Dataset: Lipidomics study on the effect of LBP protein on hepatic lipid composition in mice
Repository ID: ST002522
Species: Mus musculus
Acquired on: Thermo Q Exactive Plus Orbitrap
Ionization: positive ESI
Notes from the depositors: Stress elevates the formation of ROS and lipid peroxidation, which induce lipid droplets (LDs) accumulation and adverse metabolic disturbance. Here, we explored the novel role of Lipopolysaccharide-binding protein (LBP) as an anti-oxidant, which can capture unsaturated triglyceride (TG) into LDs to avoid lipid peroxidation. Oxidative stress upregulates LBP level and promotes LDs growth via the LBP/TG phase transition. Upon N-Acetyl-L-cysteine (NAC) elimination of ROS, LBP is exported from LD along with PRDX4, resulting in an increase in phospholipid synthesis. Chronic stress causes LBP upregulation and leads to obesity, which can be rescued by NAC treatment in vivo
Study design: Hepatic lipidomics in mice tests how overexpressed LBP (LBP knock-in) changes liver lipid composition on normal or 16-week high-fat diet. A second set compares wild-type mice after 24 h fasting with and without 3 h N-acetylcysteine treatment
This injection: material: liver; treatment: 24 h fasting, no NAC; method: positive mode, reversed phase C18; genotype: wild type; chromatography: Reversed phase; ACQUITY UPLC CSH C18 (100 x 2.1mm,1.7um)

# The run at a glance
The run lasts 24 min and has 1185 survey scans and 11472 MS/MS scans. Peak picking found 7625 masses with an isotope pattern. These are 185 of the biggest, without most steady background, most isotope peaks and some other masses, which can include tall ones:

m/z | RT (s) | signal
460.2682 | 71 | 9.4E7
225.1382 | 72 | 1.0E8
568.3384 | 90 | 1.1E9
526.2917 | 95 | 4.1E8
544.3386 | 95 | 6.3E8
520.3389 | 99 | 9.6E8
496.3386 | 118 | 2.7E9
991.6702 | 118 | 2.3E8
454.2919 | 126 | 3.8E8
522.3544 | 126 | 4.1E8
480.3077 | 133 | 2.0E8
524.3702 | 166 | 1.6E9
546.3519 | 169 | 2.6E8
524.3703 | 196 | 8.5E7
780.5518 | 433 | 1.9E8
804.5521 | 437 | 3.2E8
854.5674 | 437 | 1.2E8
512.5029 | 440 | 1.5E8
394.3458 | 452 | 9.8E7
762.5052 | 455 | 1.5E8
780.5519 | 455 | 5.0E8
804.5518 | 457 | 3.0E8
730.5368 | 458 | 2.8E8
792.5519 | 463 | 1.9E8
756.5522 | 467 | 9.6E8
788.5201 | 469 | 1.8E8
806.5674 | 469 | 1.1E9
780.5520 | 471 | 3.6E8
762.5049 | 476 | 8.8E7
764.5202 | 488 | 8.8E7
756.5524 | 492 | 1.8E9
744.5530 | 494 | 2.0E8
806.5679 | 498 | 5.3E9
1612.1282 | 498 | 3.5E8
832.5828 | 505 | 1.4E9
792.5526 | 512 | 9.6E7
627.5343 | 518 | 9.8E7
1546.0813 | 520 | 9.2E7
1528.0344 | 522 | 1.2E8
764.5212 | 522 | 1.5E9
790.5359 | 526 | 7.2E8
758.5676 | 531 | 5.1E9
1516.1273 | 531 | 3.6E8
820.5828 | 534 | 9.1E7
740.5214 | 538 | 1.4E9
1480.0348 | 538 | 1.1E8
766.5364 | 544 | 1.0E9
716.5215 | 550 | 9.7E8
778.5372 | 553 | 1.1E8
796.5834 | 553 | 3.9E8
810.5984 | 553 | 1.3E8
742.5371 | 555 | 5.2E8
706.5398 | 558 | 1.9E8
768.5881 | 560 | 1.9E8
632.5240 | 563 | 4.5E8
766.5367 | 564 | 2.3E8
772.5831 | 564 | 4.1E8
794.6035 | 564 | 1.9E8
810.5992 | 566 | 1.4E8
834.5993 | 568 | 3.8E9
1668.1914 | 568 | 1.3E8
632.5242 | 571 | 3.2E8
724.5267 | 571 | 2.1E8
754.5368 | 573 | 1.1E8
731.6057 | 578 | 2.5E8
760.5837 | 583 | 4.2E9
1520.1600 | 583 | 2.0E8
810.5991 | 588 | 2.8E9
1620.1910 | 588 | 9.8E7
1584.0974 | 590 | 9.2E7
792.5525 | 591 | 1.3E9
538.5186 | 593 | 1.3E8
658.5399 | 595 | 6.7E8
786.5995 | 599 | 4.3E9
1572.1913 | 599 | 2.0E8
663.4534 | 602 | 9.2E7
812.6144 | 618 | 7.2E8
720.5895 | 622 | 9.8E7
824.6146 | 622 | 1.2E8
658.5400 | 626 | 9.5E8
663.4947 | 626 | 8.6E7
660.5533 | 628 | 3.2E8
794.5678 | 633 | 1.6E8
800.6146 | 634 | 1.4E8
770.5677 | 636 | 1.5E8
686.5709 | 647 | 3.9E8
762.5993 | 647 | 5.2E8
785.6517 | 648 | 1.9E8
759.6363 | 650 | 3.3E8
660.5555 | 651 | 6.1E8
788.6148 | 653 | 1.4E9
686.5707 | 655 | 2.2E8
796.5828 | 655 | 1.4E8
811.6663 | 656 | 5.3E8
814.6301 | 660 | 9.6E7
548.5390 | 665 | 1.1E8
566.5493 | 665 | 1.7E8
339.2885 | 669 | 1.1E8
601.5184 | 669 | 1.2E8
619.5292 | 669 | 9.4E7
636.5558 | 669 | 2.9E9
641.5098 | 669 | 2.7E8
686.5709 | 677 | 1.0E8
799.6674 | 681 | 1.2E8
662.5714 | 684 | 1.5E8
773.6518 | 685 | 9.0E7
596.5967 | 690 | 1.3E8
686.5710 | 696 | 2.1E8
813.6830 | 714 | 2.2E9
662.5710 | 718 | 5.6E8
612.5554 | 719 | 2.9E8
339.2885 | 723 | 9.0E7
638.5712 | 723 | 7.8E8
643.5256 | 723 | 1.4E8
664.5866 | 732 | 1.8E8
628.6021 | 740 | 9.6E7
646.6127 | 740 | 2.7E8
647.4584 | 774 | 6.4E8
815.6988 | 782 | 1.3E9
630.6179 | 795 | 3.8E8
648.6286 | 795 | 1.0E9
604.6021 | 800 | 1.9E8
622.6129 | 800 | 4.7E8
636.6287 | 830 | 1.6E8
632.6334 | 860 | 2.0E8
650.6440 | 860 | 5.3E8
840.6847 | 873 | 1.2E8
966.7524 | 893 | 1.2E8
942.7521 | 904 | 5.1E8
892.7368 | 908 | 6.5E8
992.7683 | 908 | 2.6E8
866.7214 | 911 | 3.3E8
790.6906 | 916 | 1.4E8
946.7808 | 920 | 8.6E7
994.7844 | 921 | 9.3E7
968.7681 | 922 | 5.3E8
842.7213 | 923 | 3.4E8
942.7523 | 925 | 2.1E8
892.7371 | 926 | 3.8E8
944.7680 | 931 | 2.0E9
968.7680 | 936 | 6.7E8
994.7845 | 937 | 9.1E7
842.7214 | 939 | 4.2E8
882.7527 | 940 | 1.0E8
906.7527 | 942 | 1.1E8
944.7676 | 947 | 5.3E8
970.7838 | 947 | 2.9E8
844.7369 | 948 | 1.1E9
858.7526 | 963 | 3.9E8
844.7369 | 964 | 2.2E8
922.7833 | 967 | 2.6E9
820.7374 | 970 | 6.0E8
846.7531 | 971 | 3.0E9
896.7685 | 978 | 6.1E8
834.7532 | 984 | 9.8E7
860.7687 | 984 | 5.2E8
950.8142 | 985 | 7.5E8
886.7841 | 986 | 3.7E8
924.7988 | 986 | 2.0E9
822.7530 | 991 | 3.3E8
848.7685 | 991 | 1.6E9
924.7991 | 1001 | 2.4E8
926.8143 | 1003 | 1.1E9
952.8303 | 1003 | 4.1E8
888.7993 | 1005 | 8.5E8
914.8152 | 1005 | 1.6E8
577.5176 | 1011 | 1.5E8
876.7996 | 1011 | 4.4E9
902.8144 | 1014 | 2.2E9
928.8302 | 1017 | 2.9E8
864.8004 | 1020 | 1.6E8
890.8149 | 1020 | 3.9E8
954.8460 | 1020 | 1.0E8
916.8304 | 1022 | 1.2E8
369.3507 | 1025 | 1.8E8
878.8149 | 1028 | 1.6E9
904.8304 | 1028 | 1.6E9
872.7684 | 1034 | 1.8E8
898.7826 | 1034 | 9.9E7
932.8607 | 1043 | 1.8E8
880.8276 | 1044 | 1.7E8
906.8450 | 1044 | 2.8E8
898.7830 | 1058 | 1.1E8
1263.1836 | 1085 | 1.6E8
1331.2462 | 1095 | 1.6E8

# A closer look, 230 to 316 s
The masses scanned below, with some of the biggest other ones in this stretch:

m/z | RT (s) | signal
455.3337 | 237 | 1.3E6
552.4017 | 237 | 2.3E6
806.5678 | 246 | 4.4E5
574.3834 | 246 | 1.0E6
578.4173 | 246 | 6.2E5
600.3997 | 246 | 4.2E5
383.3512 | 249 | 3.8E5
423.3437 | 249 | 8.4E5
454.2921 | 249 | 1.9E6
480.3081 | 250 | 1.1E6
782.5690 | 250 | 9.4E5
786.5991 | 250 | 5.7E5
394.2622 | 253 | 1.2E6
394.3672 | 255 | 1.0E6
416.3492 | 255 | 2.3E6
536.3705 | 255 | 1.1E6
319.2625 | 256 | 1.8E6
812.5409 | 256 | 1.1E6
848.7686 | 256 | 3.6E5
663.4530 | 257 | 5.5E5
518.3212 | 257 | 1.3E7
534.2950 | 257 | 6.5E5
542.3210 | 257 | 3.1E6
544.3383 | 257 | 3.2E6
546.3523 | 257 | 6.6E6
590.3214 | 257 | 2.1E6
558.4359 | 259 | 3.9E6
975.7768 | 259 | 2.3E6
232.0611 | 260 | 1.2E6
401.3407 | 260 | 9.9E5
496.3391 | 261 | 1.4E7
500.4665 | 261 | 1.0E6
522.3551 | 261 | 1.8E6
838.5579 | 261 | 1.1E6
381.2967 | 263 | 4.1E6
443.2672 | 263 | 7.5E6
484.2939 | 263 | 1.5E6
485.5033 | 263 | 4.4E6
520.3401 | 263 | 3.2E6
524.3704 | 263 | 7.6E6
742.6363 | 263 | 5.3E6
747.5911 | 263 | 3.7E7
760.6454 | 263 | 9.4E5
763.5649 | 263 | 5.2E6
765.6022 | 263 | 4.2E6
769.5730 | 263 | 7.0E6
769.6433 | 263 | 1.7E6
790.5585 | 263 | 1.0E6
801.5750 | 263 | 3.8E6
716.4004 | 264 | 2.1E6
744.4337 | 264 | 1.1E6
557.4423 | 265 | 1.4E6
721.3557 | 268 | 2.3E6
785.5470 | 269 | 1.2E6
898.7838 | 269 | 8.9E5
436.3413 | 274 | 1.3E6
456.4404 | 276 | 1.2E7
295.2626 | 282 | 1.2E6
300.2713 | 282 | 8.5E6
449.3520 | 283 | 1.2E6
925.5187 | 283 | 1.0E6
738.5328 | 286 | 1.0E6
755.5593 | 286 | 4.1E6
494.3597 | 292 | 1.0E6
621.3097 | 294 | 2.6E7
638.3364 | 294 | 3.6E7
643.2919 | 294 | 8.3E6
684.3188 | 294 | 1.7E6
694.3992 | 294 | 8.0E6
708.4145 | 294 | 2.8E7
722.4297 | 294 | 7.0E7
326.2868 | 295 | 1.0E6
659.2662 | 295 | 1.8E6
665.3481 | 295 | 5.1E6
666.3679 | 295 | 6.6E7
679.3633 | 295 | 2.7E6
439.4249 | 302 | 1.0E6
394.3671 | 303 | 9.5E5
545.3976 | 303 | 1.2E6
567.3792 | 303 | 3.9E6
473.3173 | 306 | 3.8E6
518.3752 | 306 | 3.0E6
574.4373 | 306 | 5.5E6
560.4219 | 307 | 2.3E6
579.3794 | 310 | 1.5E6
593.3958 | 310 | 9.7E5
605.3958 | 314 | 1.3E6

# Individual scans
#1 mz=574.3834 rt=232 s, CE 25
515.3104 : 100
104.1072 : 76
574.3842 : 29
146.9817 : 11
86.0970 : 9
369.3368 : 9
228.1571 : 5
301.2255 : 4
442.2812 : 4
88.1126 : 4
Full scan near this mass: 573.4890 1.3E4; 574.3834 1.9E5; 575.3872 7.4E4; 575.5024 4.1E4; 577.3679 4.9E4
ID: Peaks explained: 515.3104 C25H49NaO7P+, 146.9817 C2H5NaO4P+, 104.1072 C5H14NO+, 86.0970 C5H12N+. C28H58NNaO7P+; most likely C28H58NO7P as [M+Na]+. No structure assigned. Estimated probability 0.97. Likely class: Glycerophospholipids.

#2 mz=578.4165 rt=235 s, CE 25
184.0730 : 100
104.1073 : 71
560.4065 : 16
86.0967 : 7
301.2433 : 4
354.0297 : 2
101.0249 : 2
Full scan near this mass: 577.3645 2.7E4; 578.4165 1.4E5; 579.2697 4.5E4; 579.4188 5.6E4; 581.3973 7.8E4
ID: Fragment formulas: 560.4065 C30H59NO6P+, 184.0730 C5H15NO4P+, 104.1073 C5H14NO+. lysophosphatidylcholine; LPC 22:1; C30H60NO7P; [M+H]+.

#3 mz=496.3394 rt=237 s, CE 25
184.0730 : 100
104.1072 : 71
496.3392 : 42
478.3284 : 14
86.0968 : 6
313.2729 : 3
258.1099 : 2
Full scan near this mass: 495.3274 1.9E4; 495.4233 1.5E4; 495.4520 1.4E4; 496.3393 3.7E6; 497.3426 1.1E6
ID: Fragment formulas: 478.3284 C24H49NO6P+, 184.0730 C5H15NO4P+, 104.1072 C5H14NO+, 86.0968 C5H12N+. LPC 16:0, C24H50NO7P, [M+H]+; lysophosphatidylcholine by its class-specific fragments. The spectrum gives chain length, not branching or attachment site.

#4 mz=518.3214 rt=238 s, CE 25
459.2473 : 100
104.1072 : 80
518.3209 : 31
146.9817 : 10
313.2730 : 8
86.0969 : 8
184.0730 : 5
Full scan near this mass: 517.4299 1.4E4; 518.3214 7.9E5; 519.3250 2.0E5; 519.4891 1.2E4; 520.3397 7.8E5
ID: Neutral losses: C3H9N (trimethylamine) to 459.2473. Marker ions: 104.1072 choline. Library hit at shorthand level: LPC 16:0 | C24H50NO7P | [M+Na]+. The spectrum gives chain length, not branching or attachment site.

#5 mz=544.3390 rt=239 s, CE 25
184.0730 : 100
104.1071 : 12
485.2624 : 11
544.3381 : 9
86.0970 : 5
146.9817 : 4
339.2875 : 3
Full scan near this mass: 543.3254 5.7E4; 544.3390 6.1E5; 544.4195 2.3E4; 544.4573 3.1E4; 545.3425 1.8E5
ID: Fragment formulas: 184.0730 C5H15NO4P+, 104.1071 C5H14NO+. Probably LPC 20:4, C28H50NO7P, as [M+H]+. Estimated probability 0.90.

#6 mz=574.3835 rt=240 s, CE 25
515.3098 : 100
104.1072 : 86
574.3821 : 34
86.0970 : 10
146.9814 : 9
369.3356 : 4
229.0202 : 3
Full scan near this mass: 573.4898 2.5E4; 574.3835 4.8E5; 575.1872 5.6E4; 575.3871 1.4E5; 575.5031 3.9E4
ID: Assigned ions: 515.3098 C25H49NaO7P+, 104.1072 C5H14NO+, 86.0970 C5H12N+. C28H58NNaO7P+; most likely C28H58NO7P as [M+Na]+. No structure assigned. Estimated probability 0.98. Likely class: Glycerophospholipids.

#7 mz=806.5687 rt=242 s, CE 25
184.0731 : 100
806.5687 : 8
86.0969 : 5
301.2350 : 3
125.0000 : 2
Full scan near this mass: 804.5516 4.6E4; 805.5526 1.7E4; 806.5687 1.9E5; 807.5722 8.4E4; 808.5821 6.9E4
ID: Fragment formulas: 184.0731 C5H15NO4P+, 86.0969 C5H12N+. Level 3: PC 38:6 | C46H80NO8P | [M+H]+. Sum composition; the individual chains are not resolved.

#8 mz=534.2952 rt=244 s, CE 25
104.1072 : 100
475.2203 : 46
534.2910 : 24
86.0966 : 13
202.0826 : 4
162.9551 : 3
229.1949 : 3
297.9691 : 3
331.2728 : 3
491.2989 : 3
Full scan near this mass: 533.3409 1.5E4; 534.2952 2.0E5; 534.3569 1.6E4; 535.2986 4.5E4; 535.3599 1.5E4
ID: Elutes with scan 3, and together they fit one molecule, C24H50NO7P, as [M+H]+ there and [M+K]+ here. Assigned product ions: 104.1072 C5H14NO+, 86.0966 C5H12N+. Probably LPC 16:0, C24H50NO7P, as [M+K]+. Estimated probability 0.80.

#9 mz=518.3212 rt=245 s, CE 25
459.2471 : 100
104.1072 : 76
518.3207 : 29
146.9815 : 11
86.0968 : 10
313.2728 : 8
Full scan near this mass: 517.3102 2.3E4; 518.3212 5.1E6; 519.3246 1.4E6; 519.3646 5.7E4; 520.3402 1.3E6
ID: Lipid LPC 16:0 (C24H50NO7P, [M+Na]+), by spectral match. Belongs to lysophosphatidylcholine.

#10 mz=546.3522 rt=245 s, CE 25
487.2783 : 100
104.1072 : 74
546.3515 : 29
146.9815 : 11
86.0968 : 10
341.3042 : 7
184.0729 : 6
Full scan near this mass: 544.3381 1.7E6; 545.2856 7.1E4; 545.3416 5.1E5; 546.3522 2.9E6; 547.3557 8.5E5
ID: Peaks explained: 487.2783 C23H45NaO7P+, 104.1072 C5H14NO+. C26H54NO7P, seen as [M+Na]+: LPC 18:0.

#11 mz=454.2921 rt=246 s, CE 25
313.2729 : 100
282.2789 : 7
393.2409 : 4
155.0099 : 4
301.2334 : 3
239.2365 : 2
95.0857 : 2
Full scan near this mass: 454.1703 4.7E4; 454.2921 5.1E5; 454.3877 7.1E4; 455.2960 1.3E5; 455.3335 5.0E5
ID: Fragment formulas: 393.2409 C19H38O6P+, 282.2789 C18H36NO+, 155.0099 C3H8O5P+. Fragments are those of a lysophosphatidylethanolamine. Mass fits LPE 16:0, C21H44NO7P, as [M+H]+.

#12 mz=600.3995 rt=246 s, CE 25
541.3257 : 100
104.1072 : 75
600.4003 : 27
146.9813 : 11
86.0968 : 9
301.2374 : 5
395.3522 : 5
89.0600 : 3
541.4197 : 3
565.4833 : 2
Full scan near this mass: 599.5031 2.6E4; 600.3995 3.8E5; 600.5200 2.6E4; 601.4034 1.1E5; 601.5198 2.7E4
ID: Elutes with scan 2, and the two masses fit one molecule, C30H60NO7P, as [M+H]+ there and [M+Na]+ here. That would make the ion C30H60NNaO7P+.

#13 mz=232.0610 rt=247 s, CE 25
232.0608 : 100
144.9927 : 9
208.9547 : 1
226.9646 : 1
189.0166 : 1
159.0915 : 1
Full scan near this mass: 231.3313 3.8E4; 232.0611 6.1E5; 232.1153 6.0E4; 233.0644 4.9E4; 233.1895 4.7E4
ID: C7H15NO4S, seen as [M+Na]+; assigned to 3[N-Morpholino]propane sulfonic acid, O=S(=O)(O)CCCN1CCOCC1. Estimated probability 0.92.
Candidates for C7H15NO4S [M+Na]+, with the chance of each: 92% 3[N-Morpholino]propane sulfonic acid, O=S(=O)(O)CCCN1CCOCC1 | 8% not listed

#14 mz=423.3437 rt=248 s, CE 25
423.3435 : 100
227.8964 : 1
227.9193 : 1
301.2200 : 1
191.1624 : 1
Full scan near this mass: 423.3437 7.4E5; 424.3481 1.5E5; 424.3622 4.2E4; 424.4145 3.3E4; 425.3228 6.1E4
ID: Best ion formula, uncertain: C24H48NaO4+. This scan alone may not settle the call.

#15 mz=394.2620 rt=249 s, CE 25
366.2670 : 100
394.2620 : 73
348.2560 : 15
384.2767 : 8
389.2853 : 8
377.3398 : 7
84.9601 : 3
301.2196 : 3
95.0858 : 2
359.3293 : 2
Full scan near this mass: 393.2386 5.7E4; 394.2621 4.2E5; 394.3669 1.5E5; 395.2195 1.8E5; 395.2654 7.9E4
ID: Formula candidates: C19H40NO5S+ 0.70. If right, neutral C19H39NO5S, [M+H]+. If C19H40NO5S+: fragment formulas: 366.2670 C18H40NO4S+, 348.2560 C18H38NO3S+. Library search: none.

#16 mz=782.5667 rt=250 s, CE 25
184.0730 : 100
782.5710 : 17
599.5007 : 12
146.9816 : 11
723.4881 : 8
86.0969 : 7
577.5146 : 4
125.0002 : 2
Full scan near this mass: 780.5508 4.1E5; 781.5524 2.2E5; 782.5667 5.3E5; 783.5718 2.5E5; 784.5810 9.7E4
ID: Fragment formulas: 599.5007 C37H68NaO4+, 146.9816 C2H5NaO4P+. Composition C42H82NNaO8P+; not identified further. Estimated probability 0.97.

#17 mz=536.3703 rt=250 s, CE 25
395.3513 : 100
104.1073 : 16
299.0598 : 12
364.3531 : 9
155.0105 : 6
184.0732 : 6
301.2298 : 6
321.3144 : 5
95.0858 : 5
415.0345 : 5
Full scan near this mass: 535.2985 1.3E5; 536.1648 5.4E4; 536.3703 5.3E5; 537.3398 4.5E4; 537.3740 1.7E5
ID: Peaks explained: 395.3513 C25H47O3+, 184.0732 C5H15NO4P+, 155.0105 C3H8O5P+, 104.1073 C5H14NO+. Composition C27H55NO7P+; not identified further. Estimated probability 1.00. Likely class: Glycerophospholipids.

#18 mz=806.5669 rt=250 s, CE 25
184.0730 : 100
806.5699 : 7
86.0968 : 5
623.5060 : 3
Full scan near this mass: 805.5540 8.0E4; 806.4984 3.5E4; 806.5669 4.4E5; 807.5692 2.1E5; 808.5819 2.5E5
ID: Fragment formulas: 184.0730 C5H15NO4P+, 86.0968 C5H12N+. Lipid: PC 38:6 (C46H80NO8P, [M+H]+).

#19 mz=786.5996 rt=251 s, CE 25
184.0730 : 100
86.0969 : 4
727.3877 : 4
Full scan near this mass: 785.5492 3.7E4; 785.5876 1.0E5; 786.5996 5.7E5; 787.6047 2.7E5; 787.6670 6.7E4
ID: Peaks explained: 184.0730 C5H15NO4P+, 86.0969 C5H12N+. Level 3: PC 36:2 | C44H84NO8P | [M+H]+. Sum composition; the individual chains are not resolved.

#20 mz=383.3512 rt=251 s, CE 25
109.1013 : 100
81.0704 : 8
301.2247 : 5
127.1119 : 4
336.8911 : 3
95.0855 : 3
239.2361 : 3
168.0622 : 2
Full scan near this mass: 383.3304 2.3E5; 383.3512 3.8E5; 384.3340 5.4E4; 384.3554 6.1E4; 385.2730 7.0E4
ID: Assigned ions: 127.1119 C8H15O+, 109.1013 C8H13+, 81.0704 C6H9+. C24H47O3+; most likely C24H46O3 as [M+H]+. No structure assigned. Estimated probability 0.90. Likely class: Fatty Acyls.

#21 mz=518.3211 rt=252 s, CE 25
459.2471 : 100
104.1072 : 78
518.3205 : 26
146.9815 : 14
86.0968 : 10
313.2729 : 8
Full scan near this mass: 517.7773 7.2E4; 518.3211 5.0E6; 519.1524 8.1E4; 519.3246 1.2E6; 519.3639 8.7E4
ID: Fragments: 459.2471 C21H41NaO7P+, 313.2729 C19H37O3+, 146.9815 C2H5NaO4P+, 104.1072 C5H14NO+, 86.0968 C5H12N+. C24H50NO7P, seen as [M+Na]+: LPC 16:0. Class: lysophosphatidylcholine.

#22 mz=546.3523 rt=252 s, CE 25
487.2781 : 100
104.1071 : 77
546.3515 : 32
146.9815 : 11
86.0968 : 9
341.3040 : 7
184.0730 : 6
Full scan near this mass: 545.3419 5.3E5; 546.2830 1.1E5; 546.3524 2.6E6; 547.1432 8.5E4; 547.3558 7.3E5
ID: Diagnostic: 104.1071 choline. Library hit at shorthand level: LPC 18:0 | C26H54NO7P | [M+Na]+.

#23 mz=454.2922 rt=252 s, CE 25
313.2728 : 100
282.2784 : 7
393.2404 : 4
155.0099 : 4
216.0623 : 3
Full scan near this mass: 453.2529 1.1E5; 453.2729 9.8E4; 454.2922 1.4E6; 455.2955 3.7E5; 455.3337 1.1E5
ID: Assigned ions: 393.2404 C19H38O6P+, 155.0099 C3H8O5P+. Fragments are those of a lysophosphatidylethanolamine. Mass fits LPE 16:0, C21H44NO7P, as [M+H]+.

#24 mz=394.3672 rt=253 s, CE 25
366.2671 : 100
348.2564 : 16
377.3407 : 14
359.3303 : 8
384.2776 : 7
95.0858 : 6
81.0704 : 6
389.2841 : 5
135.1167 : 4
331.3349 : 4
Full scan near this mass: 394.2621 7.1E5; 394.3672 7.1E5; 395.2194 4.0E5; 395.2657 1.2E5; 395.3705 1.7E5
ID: Peaks explained: 377.3407 C25H45O2+, 359.3303 C25H43O+, 95.0858 C7H11+, 81.0704 C6H9+. Best ion formula, uncertain: C25H48NO2+. Some main peaks are unassigned, so the spectrum may be mixed. The spectrum may be mixed.

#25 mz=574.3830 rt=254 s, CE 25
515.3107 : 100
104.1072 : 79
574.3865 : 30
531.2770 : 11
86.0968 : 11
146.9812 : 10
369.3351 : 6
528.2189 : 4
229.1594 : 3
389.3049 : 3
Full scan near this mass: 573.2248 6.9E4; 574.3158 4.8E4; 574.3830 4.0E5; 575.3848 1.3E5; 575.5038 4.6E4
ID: Fragments: 515.3107 C25H49NaO7P+, 146.9812 C2H5NaO4P+, 104.1072 C5H14NO+, 86.0968 C5H12N+. C28H58NNaO7P+; most likely C28H58NO7P as [M+Na]+. No structure assigned. Estimated probability 0.97. Likely class: Glycerophospholipids.

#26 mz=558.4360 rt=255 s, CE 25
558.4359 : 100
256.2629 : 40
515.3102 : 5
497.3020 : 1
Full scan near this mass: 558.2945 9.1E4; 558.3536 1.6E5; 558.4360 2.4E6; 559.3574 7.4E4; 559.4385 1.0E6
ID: Ion C31H60NO7+; neutral C31H59NO7, RDBE 3; structure open.

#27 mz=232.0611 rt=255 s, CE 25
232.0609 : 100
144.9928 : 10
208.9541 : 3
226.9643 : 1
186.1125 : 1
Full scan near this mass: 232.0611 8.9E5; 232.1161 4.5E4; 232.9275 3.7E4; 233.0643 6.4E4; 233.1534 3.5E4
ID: C7H15NO4S, seen as [M+Na]+; assigned to 3[N-Morpholino]propane sulfonic acid, O=S(=O)(O)CCCN1CCOCC1. Estimated probability 0.93.
Candidates for C7H15NO4S [M+Na]+, with the chance of each: 93% 3[N-Morpholino]propane sulfonic acid, O=S(=O)(O)CCCN1CCOCC1 | 7% not listed

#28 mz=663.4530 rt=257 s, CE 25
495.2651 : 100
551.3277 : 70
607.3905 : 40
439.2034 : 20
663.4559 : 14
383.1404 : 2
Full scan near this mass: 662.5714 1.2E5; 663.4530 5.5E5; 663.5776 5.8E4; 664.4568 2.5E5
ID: [M+H]+, C42H63O4P, CC(C)(C)c1ccc(OP(=O)(Oc2ccc(C(C)(C)C)cc2C(C)(C)C)Oc2ccc(C(C)(C)C)cc2C(C)(C)C)c(C(C)(C)C)c1, Tris(2,4-di-tert-butylphenyl)phosphate [level 2]. Class: Organic acids and derivatives / Organic phosphoric acids and derivatives.

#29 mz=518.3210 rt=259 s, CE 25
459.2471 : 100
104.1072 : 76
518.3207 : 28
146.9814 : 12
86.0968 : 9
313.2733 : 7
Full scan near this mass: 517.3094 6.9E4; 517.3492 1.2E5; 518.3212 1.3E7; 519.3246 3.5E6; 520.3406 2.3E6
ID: Assigned ions: 459.2471 C21H41NaO7P+, 146.9814 C2H5NaO4P+, 104.1072 C5H14NO+. Lipid LPC 16:0 (C24H50NO7P, [M+Na]+), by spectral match. Class: lysophosphatidylcholine.

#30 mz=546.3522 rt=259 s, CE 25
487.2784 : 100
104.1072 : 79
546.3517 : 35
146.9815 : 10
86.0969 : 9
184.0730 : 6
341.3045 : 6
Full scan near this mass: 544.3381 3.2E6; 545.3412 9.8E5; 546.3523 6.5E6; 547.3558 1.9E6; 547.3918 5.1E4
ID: Assigned product ions: 487.2784 C23H45NaO7P+, 146.9815 C2H5NaO4P+, 104.1072 C5H14NO+, 86.0969 C5H12N+. C26H54NO7P, seen as [M+Na]+: LPC 18:0.

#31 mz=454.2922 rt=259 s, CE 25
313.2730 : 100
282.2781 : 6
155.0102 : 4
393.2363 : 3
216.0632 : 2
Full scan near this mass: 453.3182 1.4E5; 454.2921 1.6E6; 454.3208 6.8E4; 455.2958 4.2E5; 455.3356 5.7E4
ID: Assigned product ions: 313.2730 C19H37O3+, 155.0102 C3H8O5P+. Lipid: LPE 16:0 (C21H44NO7P, [M+H]+).

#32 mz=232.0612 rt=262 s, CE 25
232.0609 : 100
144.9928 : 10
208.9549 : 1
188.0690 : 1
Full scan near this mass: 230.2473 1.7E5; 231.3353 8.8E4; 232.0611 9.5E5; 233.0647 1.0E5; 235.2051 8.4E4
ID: C7H15NO4S, seen as [M+Na]+; assigned to 3[N-Morpholino]propane sulfonic acid, O=S(=O)(O)CCCN1CCOCC1. This scan alone may not settle the call. Estimated probability 0.91.
Candidates for C7H15NO4S [M+Na]+, with the chance of each: 91% 3[N-Morpholino]propane sulfonic acid, O=S(=O)(O)CCCN1CCOCC1 | 9% not listed

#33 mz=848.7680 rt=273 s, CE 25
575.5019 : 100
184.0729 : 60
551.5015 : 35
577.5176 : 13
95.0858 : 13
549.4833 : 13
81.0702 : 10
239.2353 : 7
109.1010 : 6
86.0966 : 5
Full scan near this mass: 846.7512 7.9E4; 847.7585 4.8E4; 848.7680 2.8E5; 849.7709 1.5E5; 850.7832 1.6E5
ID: Level 3: TG 50:2 | C53H98O6 | [M+NH4]+.

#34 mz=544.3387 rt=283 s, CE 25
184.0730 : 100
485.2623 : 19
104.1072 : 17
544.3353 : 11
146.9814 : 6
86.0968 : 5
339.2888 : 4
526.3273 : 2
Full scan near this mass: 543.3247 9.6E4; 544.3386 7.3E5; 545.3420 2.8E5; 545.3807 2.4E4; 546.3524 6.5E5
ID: Fragments: 184.0730 C5H15NO4P+, 104.1072 C5H14NO+, 86.0968 C5H12N+. Probably LPC 20:4, C28H50NO7P, as [M+H]+. Estimated probability 0.90.

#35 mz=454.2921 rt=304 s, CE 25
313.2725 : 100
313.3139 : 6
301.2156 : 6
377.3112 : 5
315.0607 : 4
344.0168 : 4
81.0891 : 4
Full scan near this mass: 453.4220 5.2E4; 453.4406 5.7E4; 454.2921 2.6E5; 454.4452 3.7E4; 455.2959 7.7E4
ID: [M+H]+ of LPE 16:0, C21H44NO7P (rule-based lipid annotation).

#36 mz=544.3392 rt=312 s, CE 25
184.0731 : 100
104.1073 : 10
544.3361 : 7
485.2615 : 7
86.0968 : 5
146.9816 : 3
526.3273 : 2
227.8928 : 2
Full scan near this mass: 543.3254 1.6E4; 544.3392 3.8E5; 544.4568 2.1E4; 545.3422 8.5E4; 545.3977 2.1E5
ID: Fragment formulas: 184.0731 C5H15NO4P+, 104.1073 C5H14NO+, 86.0968 C5H12N+. Probably LPC 20:4, C28H50NO7P, as [M+H]+. Estimated probability 0.89.

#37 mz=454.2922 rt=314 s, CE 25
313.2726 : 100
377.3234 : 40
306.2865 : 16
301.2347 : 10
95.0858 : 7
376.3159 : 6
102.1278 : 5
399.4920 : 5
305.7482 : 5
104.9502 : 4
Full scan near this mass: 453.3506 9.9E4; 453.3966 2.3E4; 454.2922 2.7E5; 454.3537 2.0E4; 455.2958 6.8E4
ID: Assigned product ions: 102.1278 C6H16N+, 95.0858 C7H11+. Fragments are those of a lysophosphatidylethanolamine. Mass fits LPE 16:0, C21H44NO7P, as [M+H]+.

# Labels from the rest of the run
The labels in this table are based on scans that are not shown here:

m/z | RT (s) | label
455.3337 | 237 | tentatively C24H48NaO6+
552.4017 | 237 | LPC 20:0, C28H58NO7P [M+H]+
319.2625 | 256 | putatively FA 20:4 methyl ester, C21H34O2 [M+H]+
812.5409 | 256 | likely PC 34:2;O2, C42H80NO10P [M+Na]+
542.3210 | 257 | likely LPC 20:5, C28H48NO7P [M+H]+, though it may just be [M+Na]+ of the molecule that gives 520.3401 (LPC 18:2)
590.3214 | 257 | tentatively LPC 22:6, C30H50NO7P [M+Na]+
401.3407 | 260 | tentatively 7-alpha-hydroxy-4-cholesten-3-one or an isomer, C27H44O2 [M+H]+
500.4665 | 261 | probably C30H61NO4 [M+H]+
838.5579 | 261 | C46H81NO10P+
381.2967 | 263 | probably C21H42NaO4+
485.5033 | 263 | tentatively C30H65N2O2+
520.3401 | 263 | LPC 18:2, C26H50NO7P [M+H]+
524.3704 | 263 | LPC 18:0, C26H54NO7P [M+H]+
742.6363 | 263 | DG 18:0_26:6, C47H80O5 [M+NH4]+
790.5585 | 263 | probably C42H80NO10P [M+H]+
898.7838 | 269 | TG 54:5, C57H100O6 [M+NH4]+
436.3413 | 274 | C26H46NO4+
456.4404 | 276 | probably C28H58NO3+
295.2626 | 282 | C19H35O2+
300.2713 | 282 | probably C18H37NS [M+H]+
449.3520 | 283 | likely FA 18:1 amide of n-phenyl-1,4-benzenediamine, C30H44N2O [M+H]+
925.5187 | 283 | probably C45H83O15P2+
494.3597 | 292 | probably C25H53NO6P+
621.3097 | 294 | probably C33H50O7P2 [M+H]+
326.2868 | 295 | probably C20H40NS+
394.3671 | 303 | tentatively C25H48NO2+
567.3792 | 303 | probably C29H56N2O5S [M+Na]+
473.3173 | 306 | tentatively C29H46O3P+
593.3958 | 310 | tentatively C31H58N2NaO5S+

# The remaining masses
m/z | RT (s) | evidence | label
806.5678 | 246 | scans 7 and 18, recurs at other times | PC 38:6, C46H80NO8P [M+H]+ (perhaps background, or a peak's tail)
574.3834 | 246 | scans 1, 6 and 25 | probably C28H58NO7P [M+Na]+
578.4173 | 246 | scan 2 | LPC 22:1, C30H60NO7P [M+H]+
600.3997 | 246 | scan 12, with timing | probably [M+Na]+ of the molecule that gives 578.4173 (LPC 22:1)
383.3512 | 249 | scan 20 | probably C24H46O3 [M+H]+
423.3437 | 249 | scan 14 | tentatively C24H48NaO4+
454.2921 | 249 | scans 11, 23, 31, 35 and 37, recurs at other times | LPE 16:0, C21H44NO7P [M+H]+ (perhaps background, or a peak's tail)
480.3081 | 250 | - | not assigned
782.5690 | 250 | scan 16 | C42H82NNaO8P+
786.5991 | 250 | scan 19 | PC 36:2, C44H84NO8P [M+H]+
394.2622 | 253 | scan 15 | not assigned
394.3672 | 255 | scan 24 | tentatively C25H48NO2+ (the spectrum may be mixed)
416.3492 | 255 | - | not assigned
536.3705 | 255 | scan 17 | C27H55NO7P+
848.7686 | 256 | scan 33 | TG 50:2, C53H98O6 [M+NH4]+
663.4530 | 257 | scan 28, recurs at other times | putatively Tris(2,4-di-tert-butylphenyl)phosphate, C42H63O4P [M+H]+, usually a lab contaminant (perhaps background, or a peak's tail)
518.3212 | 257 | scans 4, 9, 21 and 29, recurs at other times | putatively LPC 16:0, C24H50NO7P [M+Na]+ (perhaps background, or a peak's tail)
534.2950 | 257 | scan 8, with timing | probably [M+K]+ of the molecule that gives 496.3391 (LPC 16:0)
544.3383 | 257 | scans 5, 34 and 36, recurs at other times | likely LPC 20:4, C28H50NO7P [M+H]+ (perhaps background, or a peak's tail)
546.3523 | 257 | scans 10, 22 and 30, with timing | probably [M+Na]+ of the molecule that gives 524.3704 (LPC 18:0)
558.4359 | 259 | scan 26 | C31H60NO7+
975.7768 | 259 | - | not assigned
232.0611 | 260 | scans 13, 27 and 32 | 3[N-Morpholino]propane sulfonic acid, C7H15NO4S [M+Na]+, usually a lab contaminant
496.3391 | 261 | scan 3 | LPC 16:0, C24H50NO7P [M+H]+
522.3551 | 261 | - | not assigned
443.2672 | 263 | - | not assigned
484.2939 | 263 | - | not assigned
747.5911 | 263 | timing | probably [M+Na]+ of the molecule that gives 742.6363 (DG 18:0_26:6)
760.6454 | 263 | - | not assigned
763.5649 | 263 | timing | probably [M+K]+ of the molecule that gives 742.6363 (DG 18:0_26:6)
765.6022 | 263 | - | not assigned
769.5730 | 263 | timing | probably [M+2Na-H]+ of the molecule that gives 742.6363 (DG 18:0_26:6)
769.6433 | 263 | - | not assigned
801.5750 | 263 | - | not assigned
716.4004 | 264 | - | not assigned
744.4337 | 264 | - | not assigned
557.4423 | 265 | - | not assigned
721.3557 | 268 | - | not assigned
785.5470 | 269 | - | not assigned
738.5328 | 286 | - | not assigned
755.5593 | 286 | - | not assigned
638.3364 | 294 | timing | probably [M+NH4]+ of the molecule that gives 621.3097 (C33H50O7P2)
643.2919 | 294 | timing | probably [M+Na]+ of the molecule that gives 621.3097 (C33H50O7P2)
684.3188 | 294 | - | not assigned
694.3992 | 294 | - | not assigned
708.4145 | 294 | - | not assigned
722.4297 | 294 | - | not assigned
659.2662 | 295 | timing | probably [M+K]+ of the molecule that gives 621.3097 (C33H50O7P2)
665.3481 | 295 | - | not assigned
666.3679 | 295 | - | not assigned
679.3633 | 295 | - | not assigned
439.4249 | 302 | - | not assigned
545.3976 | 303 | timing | probably [M+H]+ of the molecule that gives 567.3792 (C29H56N2O5S)
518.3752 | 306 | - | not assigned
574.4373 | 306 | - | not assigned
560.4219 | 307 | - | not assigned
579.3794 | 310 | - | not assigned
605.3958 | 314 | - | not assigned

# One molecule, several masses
- At 246 s, 2 masses probably come from one molecule, LPC 22:1 (C30H60NO7P): 578.4173 [M+H]+ and 600.3997 [M+Na]+.
- At 261 s, 2 masses probably come from one molecule, LPC 16:0 (C24H50NO7P): 496.3391 [M+H]+ and 534.2950 [M+K]+.
- At 263 s, 2 masses probably come from one molecule, LPC 18:0 (C26H54NO7P): 524.3704 [M+H]+ and 546.3523 [M+Na]+.
- At 263 s, 4 masses probably come from one molecule, DG 18:0_26:6 (C47H80O5): 742.6363 [M+NH4]+, 747.5911 [M+Na]+, 763.5649 [M+K]+ and 769.5730 [M+2Na-H]+.
- At 294 s, 4 masses probably come from one molecule, C33H50O7P2: 621.3097 [M+H]+, 643.2919 [M+Na]+, 638.3364 [M+NH4]+ and 659.2662 [M+K]+.
- At 303 s, 2 masses probably come from one molecule, C29H56N2O5S: 567.3792 [M+Na]+ and 545.3976 [M+H]+.